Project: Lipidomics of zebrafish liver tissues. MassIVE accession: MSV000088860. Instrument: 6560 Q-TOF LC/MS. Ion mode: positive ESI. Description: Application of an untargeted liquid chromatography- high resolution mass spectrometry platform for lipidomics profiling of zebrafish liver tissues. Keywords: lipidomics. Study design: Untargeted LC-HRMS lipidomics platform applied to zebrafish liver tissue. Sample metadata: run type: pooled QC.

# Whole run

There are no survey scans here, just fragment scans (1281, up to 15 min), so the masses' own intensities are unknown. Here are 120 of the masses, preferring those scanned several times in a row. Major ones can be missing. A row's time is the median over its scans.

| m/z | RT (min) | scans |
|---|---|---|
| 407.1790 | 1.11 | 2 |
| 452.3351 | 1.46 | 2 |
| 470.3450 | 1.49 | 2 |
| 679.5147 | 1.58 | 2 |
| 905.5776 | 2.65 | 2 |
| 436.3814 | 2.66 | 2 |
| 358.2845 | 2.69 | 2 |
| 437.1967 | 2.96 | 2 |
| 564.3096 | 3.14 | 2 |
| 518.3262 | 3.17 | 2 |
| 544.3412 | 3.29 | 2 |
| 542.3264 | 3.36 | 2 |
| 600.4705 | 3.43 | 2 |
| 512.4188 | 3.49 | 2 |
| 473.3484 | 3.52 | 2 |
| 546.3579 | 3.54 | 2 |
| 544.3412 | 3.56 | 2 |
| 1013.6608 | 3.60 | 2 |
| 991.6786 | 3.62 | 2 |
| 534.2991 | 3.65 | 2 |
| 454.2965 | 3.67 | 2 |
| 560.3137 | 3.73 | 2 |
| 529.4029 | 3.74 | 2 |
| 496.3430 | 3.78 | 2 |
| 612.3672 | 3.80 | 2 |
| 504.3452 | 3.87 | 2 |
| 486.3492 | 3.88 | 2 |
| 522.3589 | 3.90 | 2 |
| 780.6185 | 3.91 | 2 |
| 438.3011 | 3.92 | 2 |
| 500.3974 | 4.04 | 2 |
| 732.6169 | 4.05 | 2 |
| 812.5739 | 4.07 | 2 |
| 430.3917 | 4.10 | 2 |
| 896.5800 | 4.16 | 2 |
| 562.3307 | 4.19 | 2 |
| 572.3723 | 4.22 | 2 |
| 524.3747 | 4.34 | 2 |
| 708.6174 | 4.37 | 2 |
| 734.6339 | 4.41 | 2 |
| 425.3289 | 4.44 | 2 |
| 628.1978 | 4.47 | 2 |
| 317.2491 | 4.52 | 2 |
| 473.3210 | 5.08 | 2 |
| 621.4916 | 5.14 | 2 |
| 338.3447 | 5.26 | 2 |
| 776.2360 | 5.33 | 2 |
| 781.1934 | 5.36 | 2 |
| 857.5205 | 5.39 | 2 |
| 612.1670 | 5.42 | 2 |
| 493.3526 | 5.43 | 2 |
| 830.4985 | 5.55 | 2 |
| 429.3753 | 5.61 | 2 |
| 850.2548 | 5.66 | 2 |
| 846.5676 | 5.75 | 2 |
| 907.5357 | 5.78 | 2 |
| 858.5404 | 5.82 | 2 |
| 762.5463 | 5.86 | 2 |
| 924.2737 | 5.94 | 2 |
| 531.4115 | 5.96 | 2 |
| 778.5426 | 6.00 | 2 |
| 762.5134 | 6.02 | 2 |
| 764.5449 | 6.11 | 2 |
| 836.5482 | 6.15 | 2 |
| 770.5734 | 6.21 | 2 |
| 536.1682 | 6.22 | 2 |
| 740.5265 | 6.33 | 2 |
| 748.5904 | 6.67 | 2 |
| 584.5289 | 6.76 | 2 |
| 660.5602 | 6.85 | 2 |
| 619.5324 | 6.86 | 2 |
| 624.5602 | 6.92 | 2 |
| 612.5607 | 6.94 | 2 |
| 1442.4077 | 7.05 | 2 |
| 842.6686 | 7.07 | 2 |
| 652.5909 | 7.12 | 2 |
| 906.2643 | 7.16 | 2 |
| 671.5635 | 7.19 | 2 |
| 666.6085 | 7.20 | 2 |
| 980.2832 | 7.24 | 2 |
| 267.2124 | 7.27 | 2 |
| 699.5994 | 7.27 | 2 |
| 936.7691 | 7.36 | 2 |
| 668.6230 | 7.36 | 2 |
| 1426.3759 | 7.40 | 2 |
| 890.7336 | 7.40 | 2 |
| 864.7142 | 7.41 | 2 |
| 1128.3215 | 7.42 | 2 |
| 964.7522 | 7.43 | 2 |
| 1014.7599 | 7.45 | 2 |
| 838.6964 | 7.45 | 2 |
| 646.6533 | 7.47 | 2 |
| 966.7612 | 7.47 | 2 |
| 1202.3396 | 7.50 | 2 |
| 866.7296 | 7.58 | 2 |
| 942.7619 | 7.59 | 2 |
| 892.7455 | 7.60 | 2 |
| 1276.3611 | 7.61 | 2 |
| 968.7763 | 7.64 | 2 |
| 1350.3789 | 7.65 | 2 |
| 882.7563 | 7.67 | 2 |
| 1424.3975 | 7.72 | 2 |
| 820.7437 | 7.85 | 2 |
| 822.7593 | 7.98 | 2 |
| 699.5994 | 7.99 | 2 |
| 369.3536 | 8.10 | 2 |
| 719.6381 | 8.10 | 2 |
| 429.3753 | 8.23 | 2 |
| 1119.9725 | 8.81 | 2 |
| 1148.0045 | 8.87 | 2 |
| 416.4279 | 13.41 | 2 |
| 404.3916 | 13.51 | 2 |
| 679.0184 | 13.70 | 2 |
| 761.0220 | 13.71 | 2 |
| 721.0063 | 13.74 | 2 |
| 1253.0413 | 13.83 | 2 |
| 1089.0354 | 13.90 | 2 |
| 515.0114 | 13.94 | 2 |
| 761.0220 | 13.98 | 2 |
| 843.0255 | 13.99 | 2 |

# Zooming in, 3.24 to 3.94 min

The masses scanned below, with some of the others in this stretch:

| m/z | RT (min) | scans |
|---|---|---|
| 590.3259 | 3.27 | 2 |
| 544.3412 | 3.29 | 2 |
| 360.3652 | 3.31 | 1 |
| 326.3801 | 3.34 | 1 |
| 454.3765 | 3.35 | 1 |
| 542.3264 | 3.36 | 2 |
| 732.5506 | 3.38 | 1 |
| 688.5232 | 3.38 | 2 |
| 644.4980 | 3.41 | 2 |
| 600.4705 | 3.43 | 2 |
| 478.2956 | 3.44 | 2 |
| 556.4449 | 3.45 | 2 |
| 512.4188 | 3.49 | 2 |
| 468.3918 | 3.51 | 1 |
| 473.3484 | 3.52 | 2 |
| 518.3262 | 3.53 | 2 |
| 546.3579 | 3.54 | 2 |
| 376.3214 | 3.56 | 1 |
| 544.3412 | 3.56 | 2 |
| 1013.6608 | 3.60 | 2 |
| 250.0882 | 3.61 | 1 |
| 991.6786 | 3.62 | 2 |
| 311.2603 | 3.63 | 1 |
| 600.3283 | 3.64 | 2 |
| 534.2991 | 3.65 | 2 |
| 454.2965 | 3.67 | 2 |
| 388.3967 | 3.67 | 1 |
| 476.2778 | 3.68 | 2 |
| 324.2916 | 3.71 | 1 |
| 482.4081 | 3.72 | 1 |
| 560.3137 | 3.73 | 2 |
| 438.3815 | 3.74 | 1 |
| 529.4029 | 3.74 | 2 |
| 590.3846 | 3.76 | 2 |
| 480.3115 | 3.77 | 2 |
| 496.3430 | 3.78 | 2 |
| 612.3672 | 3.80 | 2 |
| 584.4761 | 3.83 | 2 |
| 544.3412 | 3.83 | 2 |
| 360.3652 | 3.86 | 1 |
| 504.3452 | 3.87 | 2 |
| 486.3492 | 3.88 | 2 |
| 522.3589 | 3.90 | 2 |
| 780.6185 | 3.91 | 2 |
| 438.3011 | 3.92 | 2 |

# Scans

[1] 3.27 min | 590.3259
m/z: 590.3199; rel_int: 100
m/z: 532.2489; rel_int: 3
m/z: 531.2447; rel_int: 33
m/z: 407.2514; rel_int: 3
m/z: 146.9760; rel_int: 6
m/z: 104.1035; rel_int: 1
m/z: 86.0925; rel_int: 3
Best ion formula, uncertain: C30H50NNaO7P+.

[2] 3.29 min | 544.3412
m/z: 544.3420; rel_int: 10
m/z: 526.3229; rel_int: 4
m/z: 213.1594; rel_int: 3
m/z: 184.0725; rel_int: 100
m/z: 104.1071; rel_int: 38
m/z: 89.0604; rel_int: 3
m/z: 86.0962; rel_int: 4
lysophosphatidylcholine; LPC 20:4; C28H50NO7P; [M+H]+.
Peak assignments: 544.3420: C28H51NO7P+ (precursor) | 184.0725: C5H15NO4P+ | 104.1071: C5H14NO+

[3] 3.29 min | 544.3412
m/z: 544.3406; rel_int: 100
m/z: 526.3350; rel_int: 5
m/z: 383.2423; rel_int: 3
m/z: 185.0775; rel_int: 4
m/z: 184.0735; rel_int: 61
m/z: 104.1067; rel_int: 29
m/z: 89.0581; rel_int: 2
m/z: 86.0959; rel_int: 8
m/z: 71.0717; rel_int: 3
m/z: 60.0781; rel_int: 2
Lipid: LPC 20:4 (C28H50NO7P, [M+H]+). The chain is known only by its carbons and double bonds.
Peak assignments: 544.3406: C28H51NO7P+ (precursor) | 184.0735: C5H15NO4P+ | 104.1067: C5H14NO+ | 86.0959: C5H12N+

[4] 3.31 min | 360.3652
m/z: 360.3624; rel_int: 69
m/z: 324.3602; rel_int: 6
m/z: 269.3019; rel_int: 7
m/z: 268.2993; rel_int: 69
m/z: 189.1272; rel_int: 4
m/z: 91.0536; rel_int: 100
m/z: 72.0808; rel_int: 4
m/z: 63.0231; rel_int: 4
[M]+ of C25H46N: Cetalkonium, CCCCCCCCCCCCCCCC[N+](C)(C)Cc1ccccc1, or an isomer much like it. Likely class: Benzene and substituted derivatives.
Peak assignments: 360.3624: C25H46N+ (precursor) | 268.2993: C18H38N+ loss of C7H8 | 91.0536: C7H7+

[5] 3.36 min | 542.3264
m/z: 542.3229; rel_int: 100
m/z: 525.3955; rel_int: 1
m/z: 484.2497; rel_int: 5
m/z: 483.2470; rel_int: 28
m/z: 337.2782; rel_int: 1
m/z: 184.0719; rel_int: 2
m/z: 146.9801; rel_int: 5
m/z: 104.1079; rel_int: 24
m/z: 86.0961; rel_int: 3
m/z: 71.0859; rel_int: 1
C26H50NNaO7P+; most likely C26H50NO7P as [M+Na]+. No structure assigned.

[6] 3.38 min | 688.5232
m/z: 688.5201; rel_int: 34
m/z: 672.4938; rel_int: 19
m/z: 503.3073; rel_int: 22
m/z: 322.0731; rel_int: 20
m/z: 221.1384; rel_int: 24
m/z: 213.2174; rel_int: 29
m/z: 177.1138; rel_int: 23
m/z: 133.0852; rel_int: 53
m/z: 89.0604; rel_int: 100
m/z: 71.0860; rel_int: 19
Ion formula C34H74NO12+; adduct and structure open.
Peak assignments: 688.5201: C34H74NO12+ (precursor) | 221.1384: C10H21O5+ | 177.1138: C11H15NO+• | 133.0852: C6H13O3+ | 89.0604: C4H9O2+ | 71.0860: C5H11+

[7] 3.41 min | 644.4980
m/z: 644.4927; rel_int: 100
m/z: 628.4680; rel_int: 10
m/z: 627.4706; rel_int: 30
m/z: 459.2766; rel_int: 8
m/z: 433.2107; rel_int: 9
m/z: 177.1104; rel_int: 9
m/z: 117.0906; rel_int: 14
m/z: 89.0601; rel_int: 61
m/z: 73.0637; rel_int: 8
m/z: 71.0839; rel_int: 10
[M+NH4]+ of C32H66O11; a weak lead is CCCCCCCCCCCCOCCOCCOCCOCCOCCOCCOCCOCCOCCOCCO or something close to it.

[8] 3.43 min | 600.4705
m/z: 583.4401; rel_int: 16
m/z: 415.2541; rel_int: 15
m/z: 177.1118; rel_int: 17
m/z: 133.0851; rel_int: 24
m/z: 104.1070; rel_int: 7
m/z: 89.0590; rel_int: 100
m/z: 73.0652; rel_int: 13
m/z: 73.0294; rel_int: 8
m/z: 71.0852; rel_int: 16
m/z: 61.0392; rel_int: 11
Ion formula C30H66NO10+; adduct and structure open.
Peak assignments: 583.4401: C30H63O10+ loss of NH3 | 415.2541: C18H39O10+ | 177.1118: C8H17O4+ | 133.0851: C6H13O3+ | 89.0590: C4H9O2+ | 73.0652: C4H9O+ | 71.0852: C5H11+

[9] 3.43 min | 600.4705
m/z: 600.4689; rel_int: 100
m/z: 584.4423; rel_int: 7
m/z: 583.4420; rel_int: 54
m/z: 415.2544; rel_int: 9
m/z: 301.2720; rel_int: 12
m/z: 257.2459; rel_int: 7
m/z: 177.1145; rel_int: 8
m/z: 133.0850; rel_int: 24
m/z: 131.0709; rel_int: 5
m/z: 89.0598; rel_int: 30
[M+NH4]+ of C30H62O10; probably Polidocanol, CCCCCCCCCCCCOCCOCCOCCOCCOCCOCCOCCOCCOCCO or a near isomer. Likely class: Organooxygen compounds.
Peak assignments: 600.4689: C30H66NO10+ (precursor) | 583.4420: C30H63O10+ loss of NH3 | 415.2544: C18H39O10+ | 301.2720: C18H37O3+ | 177.1145: C11H15NO+• | 133.0850: C6H13O3+ | 131.0709: C6H11O3+ | 89.0598: C4H9O2+

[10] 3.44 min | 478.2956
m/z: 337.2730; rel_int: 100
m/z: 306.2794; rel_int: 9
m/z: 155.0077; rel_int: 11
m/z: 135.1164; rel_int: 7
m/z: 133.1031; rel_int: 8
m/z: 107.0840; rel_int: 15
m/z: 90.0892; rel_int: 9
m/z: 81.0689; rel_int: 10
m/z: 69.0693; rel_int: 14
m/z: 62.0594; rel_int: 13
Fragments are those of a lysophosphatidylethanolamine. Mass fits LPE 18:2, C23H44NO7P, as [M+H]+.
Peak assignments: 337.2730: C21H37O3+ | 306.2794: C20H36NO+ | 135.1164: C10H15+ | 81.0689: C6H9+ | 69.0693: C5H9+ | 62.0594: C2H8NO+

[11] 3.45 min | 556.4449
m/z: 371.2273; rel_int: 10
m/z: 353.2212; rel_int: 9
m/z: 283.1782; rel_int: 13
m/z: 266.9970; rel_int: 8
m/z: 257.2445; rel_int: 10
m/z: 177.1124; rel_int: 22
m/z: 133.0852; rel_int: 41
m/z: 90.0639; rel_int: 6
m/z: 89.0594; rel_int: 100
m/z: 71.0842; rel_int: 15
[M+NH4]+ of C28H58O9; a weak lead is Octaethylene glycol monododecyl ether, CCCCCCCCCCCCOCCOCCOCCOCCOCCOCCOCCOCCO or something close to it. Likely class: Organooxygen compounds.
Peak assignments: 371.2273: C16H35O9+ | 283.1782: C15H25NO4+• | 177.1124: C8H17O4+ | 133.0852: C6H13O3+ | 89.0594: C4H9O2+

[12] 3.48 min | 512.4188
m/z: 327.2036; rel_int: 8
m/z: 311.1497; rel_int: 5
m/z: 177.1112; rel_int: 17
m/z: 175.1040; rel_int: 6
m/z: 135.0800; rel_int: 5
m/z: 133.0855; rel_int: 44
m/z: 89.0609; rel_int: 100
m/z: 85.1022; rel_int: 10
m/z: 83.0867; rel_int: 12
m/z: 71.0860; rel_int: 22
Ion formula C26H58NO8+; adduct and structure open. A better scan would help confirm this.

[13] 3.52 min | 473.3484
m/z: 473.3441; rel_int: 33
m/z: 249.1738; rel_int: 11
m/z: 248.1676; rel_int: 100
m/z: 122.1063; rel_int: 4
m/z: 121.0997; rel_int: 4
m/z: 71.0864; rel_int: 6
Best ion formula, uncertain: C24H50NaO7+. Another ion of the same compound would help confirm this. Some main peaks are unassigned, so the spectrum may be mixed.

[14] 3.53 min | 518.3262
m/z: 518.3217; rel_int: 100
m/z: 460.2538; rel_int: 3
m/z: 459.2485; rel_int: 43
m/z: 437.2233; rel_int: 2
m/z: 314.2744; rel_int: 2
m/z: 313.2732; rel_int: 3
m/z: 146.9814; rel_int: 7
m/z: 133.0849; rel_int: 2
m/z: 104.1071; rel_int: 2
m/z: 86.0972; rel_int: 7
A weak lead: LPC 16:0, C24H50NO7P, [M+Na]+.
Peak assignments: 518.3217: C24H50NNaO7P+ (precursor) | 459.2485: C21H41NaO7P+ loss of C3H9N | 313.2732: C19H37O3+ | 146.9814: C2H5NaO4P+ | 104.1071: C5H14NO+ | 86.0972: C5H12N+

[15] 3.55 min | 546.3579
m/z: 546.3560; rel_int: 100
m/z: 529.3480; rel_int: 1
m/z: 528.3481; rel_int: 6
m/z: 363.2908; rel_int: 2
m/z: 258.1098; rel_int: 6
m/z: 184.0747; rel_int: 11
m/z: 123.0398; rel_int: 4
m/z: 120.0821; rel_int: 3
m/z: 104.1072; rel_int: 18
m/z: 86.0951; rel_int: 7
A weak lead: LPC 20:3, C28H52NO7P, [M+H]+. A better scan would help confirm this.
Peak assignments: 546.3560: C28H53NO7P+ (precursor) | 258.1098: C8H21NO6P+ | 184.0747: C12H10NO+ | 104.1072: C5H14NO+

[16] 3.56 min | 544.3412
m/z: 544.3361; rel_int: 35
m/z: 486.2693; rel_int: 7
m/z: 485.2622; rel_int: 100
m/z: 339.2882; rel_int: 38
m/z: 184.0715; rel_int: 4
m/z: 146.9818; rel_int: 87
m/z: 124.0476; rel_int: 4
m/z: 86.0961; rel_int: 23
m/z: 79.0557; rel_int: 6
C26H52NNaO7P+; most likely C26H52NO7P as [M+Na]+. No structure assigned. Likely class: Glycerophospholipids.
Peak assignments: 544.3361: C26H52NNaO7P+ (precursor) | 485.2622: C23H43NaO7P+ loss of C3H9N | 339.2882: C21H39O3+ | 146.9818: C2H5NaO4P+ | 86.0961: C5H12N+

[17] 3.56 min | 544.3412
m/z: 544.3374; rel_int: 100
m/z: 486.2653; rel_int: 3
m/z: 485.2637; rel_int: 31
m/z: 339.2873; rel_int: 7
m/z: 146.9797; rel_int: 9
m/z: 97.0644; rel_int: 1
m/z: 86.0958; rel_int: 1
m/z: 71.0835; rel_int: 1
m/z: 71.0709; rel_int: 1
C26H52NNaO7P+; most likely C26H52NO7P as [M+Na]+. No structure assigned. Likely class: Glycerophospholipids.
Peak assignments: 544.3374: C26H52NNaO7P+ (precursor) | 485.2637: C23H43NaO7P+ loss of C3H9N | 86.0958: C5H12N+

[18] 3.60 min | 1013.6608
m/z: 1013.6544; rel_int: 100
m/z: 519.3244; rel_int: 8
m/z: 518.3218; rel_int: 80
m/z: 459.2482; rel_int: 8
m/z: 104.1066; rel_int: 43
Elutes with scan 14, and together they fit one molecule, C24H50NO7P, as [M+Na]+ there and [2M+Na]+ here. The ion is then C48H100N2NaO14P2+.
Peak assignments: 1013.6544: C48H100N2NaO14P2+ (precursor) | 104.1066: C5H14NO+

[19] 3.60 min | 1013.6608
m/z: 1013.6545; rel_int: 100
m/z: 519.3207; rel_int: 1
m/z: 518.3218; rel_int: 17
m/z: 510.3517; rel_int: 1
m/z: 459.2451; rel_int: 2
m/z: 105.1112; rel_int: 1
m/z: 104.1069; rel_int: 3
Comes out with scan 14, and together they fit one molecule, C24H50NO7P, as [M+Na]+ there and [2M+Na]+ here. That would make the ion C48H100N2NaO14P2+.
Peak assignments: 1013.6545: C48H100N2NaO14P2+ (precursor) | 104.1069: C5H14NO+

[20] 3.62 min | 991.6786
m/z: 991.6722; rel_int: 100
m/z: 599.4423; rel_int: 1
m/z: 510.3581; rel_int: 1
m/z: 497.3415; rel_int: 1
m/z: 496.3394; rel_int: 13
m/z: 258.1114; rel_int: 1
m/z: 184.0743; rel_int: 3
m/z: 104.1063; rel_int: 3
Ion formula C48H101N2O14P2+; adduct and structure open. Likely class: Glycerophospholipids.
Peak assignments: 991.6722: C48H101N2O14P2+ (precursor) | 258.1114: C15H16NO3+ | 104.1063: C5H14NO+

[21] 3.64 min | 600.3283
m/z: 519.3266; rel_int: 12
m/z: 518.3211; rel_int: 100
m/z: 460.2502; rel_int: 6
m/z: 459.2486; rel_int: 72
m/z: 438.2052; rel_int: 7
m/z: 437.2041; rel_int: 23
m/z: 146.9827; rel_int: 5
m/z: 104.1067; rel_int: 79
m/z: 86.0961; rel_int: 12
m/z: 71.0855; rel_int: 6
Fragments with one fitting formula: 104.1067 C5H14NO+, 86.0961 C5H12N+, 71.0855 C5H11+.

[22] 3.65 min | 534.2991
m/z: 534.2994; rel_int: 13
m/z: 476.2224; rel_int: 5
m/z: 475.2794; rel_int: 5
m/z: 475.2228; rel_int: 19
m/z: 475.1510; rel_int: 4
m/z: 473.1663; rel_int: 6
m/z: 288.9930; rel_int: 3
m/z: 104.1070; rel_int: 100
Probably LPC 16:0, C24H50NO7P, as [M+K]+.
Peak assignments: 534.2994: C24H50KNO7P+ (precursor) | 475.2228: C21H41KO7P+ loss of C3H9N | 104.1070: C5H14NO+

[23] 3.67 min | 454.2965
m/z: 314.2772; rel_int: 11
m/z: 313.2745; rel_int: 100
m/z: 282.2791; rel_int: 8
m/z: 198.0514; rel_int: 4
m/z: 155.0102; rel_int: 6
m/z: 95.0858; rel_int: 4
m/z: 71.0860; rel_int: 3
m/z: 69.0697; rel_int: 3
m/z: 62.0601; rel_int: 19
[M+H]+ of LPE 16:0, C21H44NO7P (rule-based lipid annotation). The spectrum gives chain length, not branching or attachment site.
Peak assignments: 282.2791: C18H36NO+ | 198.0514: C5H13NO5P+ | 155.0102: C3H8O5P+ | 95.0858: C7H11+ | 62.0601: C2H8NO+

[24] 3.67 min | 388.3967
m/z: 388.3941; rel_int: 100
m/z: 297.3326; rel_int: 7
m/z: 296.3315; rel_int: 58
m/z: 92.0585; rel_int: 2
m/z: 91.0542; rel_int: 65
[M]+ of C27H50N: N-Benzyldimethylstearyl ammonium, CCCCCCCCCCCCCCCCCC[N+](C)(C)Cc1ccccc1, or an isomer much like it. Likely class: Benzene and substituted derivatives.
Peak assignments: 388.3941: C27H50N+ (precursor) | 296.3315: C20H42N+ loss of C7H8 | 91.0542: C7H7+

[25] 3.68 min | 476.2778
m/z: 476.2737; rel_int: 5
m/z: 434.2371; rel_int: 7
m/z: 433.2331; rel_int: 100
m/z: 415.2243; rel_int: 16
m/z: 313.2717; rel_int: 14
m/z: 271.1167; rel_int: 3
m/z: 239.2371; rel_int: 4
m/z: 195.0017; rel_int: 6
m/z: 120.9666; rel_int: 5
Comes out with scan 23, and the two masses fit one molecule, C21H44NO7P, as [M+H]+ there and [M+Na]+ here. [M+Na]+ of LPE 16:0, C21H44NO7P; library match, given at the level the spectrum supports. Belongs to lysophosphatidylethanolamine.
Peak assignments: 476.2737: C21H44NNaO7P+ (precursor) | 433.2331: C19H39NaO7P+ loss of C2H5N | 195.0017: C3H9NaO6P+

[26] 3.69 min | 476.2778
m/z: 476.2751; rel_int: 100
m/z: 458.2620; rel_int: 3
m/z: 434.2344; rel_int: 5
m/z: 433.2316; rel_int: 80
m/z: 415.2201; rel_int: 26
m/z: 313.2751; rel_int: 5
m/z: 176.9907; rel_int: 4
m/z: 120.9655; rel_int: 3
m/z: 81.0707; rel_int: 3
Elutes with scan 23, and together they fit one molecule, C21H44NO7P, as [M+H]+ there and [M+Na]+ here. C21H44NO7P, seen as [M+Na]+: LPE 16:0. Compound class: lysophosphatidylethanolamine.
Peak assignments: 476.2751: C21H44NNaO7P+ (precursor) | 458.2620: C21H42NNaO6P+ loss of H2O | 433.2316: C19H39NaO7P+ loss of C2H5N | 415.2201: C19H37NaO6P+ loss of C2H7NO

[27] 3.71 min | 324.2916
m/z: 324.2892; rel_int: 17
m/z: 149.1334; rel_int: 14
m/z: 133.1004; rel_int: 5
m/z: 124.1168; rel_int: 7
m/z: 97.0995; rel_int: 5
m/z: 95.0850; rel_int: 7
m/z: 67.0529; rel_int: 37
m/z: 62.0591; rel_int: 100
Lipid: NAE 18:2 (C20H37NO2, [M+H]+). The chain is known only by its carbons and double bonds.
Peak assignments: 324.2892: C20H38NO2+ (precursor) | 133.1004: C10H13+ | 95.0850: C7H11+ | 62.0591: C2H8NO+

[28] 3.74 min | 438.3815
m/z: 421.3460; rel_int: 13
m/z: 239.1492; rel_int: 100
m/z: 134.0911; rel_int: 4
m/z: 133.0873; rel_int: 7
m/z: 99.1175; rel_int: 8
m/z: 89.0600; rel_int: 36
C23H52NO6+; most likely C23H48O6 as [M+NH4]+. No structure assigned. Likely class: Organooxygen compounds.
Possible structures for C23H48O6 [M+NH4]+ (probability): 2-[2-[2-[2-(2-tridecoxyethoxy)ethoxy]ethoxy]ethoxy]ethanol, CCCCCCCCCCCCCOCCOCCOCCOCCOCCO: 20% | CCCCCCCCCCCC(C)OCCOCCOCCOCCOCCO (in silico): 8% | CC(C)CC(C)CCCC(C)CCOCCOCCOCCOCCOCCO: 3% | other: 69%
Peak assignments: 239.1492: C10H23O6+ | 99.1175: C7H15+

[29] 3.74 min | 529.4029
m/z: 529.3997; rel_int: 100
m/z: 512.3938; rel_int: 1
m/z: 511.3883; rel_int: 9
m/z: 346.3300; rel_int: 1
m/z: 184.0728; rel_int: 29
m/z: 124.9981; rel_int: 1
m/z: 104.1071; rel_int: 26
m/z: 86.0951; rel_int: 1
The ion is best explained as C32H53N2O4+.
Peak assignments: 529.3997: C32H53N2O4+ (precursor) | 511.3883: C32H51N2O3+ loss of H2O | 346.3300: C20H44NO3+ | 104.1071: C5H14NO+

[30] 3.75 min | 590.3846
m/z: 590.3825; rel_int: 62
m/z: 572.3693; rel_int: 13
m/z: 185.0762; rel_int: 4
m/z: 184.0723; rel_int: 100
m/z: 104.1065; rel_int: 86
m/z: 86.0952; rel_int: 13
C30H57NO8P+; most likely C30H56NO8P as [M+H]+. No structure assigned.
Possible structures for C30H56NO8P [M+H]+ (probability): CCCCCc1oc(CCCCCCCCCCC(=O)OCC(O)COP(=O)([O-])OCC[N+](C)(C)C)c(C)c1C (in silico): 13% | CCCCCc1oc(CCCCCCCCCCC(=O)OC(CO)COP(=O)([O-])OCC[N+](C)(C)C)c(C)c1C (in silico): 7% | other: 80%
Peak assignments: 590.3825: C30H57NO8P+ (precursor) | 572.3693: C30H55NO7P+ loss of H2O | 184.0723: C5H15NO4P+ | 104.1065: C5H14NO+ | 86.0952: C5H12N+

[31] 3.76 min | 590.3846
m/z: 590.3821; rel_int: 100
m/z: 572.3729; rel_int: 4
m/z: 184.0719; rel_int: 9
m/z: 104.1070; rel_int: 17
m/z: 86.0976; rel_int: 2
Probably PC 22:2, C30H56NO8P, as [M+H]+.
Peak assignments: 590.3821: C30H57NO8P+ (precursor) | 184.0719: C5H15NO4P+ | 104.1070: C5H14NO+

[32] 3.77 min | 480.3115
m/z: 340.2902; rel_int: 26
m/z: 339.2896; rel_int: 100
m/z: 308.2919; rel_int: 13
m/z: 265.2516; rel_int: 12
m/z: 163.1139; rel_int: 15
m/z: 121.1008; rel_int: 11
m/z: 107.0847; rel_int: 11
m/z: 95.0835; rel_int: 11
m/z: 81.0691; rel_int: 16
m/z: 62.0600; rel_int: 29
LPE 18:1, C23H46NO7P, [M+H]+; lysophosphatidylethanolamine by its class-specific fragments.
Peak assignments: 339.2896: C21H39O3+ | 265.2516: C18H33O+ | 121.1008: C9H13+ | 107.0847: C8H11+ | 81.0691: C6H9+ | 62.0600: C2H8NO+

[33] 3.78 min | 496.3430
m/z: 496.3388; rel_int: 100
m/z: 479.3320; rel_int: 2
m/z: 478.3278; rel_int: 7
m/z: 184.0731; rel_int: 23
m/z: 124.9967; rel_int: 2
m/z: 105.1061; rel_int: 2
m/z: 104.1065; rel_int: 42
Fragments are those of a lysophosphatidylcholine. Mass fits LPC 16:0, C24H50NO7P, as [M+H]+.
Peak assignments: 496.3388: C24H51NO7P+ (precursor) | 478.3278: C24H49NO6P+ loss of H2O | 184.0731: C5H15NO4P+ | 104.1065: C5H14NO+

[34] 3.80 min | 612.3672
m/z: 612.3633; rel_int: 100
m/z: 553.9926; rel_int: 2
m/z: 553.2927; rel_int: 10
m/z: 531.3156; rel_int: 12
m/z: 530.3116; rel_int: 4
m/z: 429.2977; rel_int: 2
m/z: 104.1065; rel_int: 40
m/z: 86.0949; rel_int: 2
Elutes with scan 31, and together they fit one molecule, C30H56NO8P, as [M+H]+ there and [M+Na]+ here. Probably PC 22:2, C30H56NO8P, as [M+Na]+.
Peak assignments: 612.3633: C30H56NNaO8P+ (precursor) | 104.1065: C5H14NO+

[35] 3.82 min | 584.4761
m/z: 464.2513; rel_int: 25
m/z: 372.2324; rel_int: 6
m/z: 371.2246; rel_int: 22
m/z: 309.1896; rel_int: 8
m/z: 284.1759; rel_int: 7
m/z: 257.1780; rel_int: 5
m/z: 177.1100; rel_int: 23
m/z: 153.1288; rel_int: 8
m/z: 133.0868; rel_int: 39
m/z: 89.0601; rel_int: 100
Best ion formula, uncertain: C30H66NO9+. A better scan would help confirm this.

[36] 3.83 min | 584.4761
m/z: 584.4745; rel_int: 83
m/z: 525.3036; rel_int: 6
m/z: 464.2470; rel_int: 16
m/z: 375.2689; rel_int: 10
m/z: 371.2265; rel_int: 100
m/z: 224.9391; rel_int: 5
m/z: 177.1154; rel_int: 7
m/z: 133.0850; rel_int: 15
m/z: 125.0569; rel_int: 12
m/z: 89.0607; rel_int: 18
Best ion formula, uncertain: C30H66NO9+. A better scan would help confirm this.
Possible structures for C30H62O9 [M+NH4]+ (probability): CCCCCCCCCCCCCCOCCOCCOCCOCCOCCOCCOCCOCCO: 26% | other: 74%
Peak assignments: 584.4745: C30H66NO9+ (precursor) | 371.2265: C16H35O9+ | 133.0850: C6H13O3+

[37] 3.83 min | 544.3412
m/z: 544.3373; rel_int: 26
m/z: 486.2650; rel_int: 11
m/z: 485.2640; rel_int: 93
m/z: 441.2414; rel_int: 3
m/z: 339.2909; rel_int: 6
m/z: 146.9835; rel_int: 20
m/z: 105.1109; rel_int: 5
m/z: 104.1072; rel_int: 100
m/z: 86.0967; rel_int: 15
Lipid LPC 18:1 (C26H52NO7P, [M+Na]+), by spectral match. Belongs to lysophosphatidylcholine.
Peak assignments: 544.3373: C26H52NNaO7P+ (precursor) | 485.2640: C23H43NaO7P+ loss of C3H9N | 146.9835: C4H4O4P+ | 104.1072: C5H14NO+ | 86.0967: C5H12N+

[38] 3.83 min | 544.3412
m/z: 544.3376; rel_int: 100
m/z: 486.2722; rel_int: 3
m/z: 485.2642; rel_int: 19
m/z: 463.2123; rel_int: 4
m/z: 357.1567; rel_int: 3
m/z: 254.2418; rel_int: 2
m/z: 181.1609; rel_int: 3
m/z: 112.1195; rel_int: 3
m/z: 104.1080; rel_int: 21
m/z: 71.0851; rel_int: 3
Ion formula C26H52NNaO7P+; adduct and structure open. A better scan would help confirm this.

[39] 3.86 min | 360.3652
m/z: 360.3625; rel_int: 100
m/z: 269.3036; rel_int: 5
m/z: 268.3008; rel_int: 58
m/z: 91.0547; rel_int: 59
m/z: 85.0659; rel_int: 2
[M]+ of C25H46N; a weak lead is Cetalkonium, CCCCCCCCCCCCCCCC[N+](C)(C)Cc1ccccc1 or something close to it. A better scan would help confirm this.
Peak assignments: 360.3625: C25H46N+ (precursor) | 91.0547: C7H7+

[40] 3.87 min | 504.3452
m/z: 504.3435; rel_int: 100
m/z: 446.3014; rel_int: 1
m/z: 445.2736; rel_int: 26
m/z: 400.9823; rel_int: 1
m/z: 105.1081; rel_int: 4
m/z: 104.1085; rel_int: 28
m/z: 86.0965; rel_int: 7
Ion formula C24H52NNaO6P+; adduct and structure open. Another ion of the same compound would help confirm this.

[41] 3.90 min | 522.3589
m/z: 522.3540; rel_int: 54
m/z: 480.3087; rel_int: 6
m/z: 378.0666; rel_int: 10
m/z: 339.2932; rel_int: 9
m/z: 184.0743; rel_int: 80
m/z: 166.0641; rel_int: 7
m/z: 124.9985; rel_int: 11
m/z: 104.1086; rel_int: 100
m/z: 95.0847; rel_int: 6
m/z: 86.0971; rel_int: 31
Comes out with scan 37, and together they fit one molecule, C26H52NO7P, as [M+Na]+ there and [M+H]+ here. That would make the ion C26H53NO7P+.

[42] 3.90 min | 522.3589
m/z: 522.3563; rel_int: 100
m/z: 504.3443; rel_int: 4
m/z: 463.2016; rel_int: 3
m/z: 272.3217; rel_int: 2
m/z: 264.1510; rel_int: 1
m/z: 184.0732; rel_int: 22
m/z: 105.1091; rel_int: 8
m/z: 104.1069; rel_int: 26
Elutes with scan 37, and together they fit one molecule, C26H52NO7P, as [M+Na]+ there and [M+H]+ here. LPC 18:1, C26H52NO7P, [M+H]+; lysophosphatidylcholine by its class-specific fragments.
Peak assignments: 522.3563: C26H53NO7P+ (precursor) | 504.3443: C26H51NO6P+ loss of H2O | 184.0732: C5H15NO4P+ | 104.1069: C5H14NO+

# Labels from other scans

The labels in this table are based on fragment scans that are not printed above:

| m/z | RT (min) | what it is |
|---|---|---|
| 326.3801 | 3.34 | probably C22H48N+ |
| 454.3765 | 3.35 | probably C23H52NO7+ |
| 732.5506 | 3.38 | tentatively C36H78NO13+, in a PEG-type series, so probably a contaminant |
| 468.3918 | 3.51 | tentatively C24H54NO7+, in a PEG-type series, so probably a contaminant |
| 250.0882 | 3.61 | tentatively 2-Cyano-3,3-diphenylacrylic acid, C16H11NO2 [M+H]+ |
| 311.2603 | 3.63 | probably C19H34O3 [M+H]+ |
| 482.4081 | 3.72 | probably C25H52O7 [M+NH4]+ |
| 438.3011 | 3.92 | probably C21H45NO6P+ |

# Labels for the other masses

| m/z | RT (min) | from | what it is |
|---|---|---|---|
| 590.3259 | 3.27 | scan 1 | tentatively C30H50NNaO7P+ |
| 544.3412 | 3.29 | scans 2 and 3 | LPC 20:4, C28H50NO7P [M+H]+ |
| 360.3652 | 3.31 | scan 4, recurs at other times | Cetalkonium or an isomer, C25H46N [M]+, usually a lab contaminant (perhaps background, or a peak's tail) |
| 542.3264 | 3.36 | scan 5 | probably C26H50NO7P [M+Na]+ |
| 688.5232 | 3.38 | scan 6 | C34H74NO12+, in a PEG-type series, so probably a contaminant |
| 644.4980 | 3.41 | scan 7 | tentatively CCCCCCCCCCCCOCCOCCOCCOCCOCCOCCOCCOCCOCCOCCO or an isomer, C32H66O11 [M+NH4]+, usually a lab contaminant |
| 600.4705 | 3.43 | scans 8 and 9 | likely Polidocanol or an isomer, C30H62O10 [M+NH4]+, usually a lab contaminant |
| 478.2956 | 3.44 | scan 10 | LPE 18:2, C23H44NO7P [M+H]+ |
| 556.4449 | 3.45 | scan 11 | tentatively Octaethylene glycol monododecyl ether or an isomer, C28H58O9 [M+NH4]+, usually a lab contaminant |
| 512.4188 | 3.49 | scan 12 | probably C26H58NO8+, in a PEG-type series, so probably a contaminant |
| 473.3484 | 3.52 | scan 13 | tentatively C24H50NaO7+ (the spectrum may be mixed) |
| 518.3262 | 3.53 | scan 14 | tentatively LPC 16:0, C24H50NO7P [M+Na]+ |
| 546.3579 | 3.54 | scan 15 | tentatively LPC 20:3, C28H52NO7P [M+H]+ |
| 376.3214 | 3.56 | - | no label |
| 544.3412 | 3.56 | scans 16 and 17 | probably C26H52NO7P [M+Na]+ |
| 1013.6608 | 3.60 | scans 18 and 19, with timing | probably [2M+Na]+ of the molecule that gives 534.2991 (likely LPC 16:0) |
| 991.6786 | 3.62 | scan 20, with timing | probably [2M+H]+ of the molecule that gives 534.2991 (likely LPC 16:0) |
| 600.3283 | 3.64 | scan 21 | no label |
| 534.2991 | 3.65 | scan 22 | likely LPC 16:0, C24H50NO7P [M+K]+ |
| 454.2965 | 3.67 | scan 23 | LPE 16:0, C21H44NO7P [M+H]+ |
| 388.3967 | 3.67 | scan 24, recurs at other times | N-Benzyldimethylstearyl ammonium or an isomer, C27H50N [M]+, usually a lab contaminant (perhaps background, or a peak's tail) |
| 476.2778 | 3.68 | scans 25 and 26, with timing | probably [M+Na]+ of the molecule that gives 454.2965 (LPE 16:0) |
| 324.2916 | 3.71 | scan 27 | NAE 18:2, C20H37NO2 [M+H]+ |
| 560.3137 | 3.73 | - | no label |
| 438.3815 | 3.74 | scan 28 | probably C23H48O6 [M+NH4]+ |
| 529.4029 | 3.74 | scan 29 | C32H53N2O4+ |
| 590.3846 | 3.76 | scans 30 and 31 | likely PC 22:2, C30H56NO8P [M+H]+ |
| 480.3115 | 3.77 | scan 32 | LPE 18:1, C23H46NO7P [M+H]+ |
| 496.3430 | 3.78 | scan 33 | LPC 16:0, C24H50NO7P [M+H]+ |
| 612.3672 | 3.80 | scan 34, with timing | probably [M+Na]+ of the molecule that gives 590.3846 (likely PC 22:2) |
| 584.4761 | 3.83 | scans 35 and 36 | tentatively C30H66NO9+ |
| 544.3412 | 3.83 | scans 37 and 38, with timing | probably [M+Na]+ of the molecule that gives 522.3589 (LPC 18:1) |
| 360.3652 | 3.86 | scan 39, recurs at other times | tentatively Cetalkonium or an isomer, C25H46N [M]+, usually a lab contaminant (perhaps background, or a peak's tail) |
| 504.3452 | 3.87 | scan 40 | probably C24H52NNaO6P+ |
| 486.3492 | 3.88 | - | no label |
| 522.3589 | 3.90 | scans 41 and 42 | LPC 18:1, C26H52NO7P [M+H]+ |
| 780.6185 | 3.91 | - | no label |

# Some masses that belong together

- At 3.65 min, 3 masses probably come from one molecule, likely LPC 16:0 (C24H50NO7P): 534.2991 [M+K]+, 991.6786 [2M+H]+ and 1013.6608 [2M+Na]+.
- At 3.67 min, 2 masses probably come from one molecule, LPE 16:0 (C21H44NO7P): 454.2965 [M+H]+ and 476.2778 [M+Na]+.
- At 3.76 min, 2 masses probably come from one molecule, likely PC 22:2 (C30H56NO8P): 590.3846 [M+H]+ and 612.3672 [M+Na]+.
- At 3.90 min, 2 masses probably come from one molecule, LPC 18:1 (C26H52NO7P): 522.3589 [M+H]+ and 544.3412 [M+Na]+.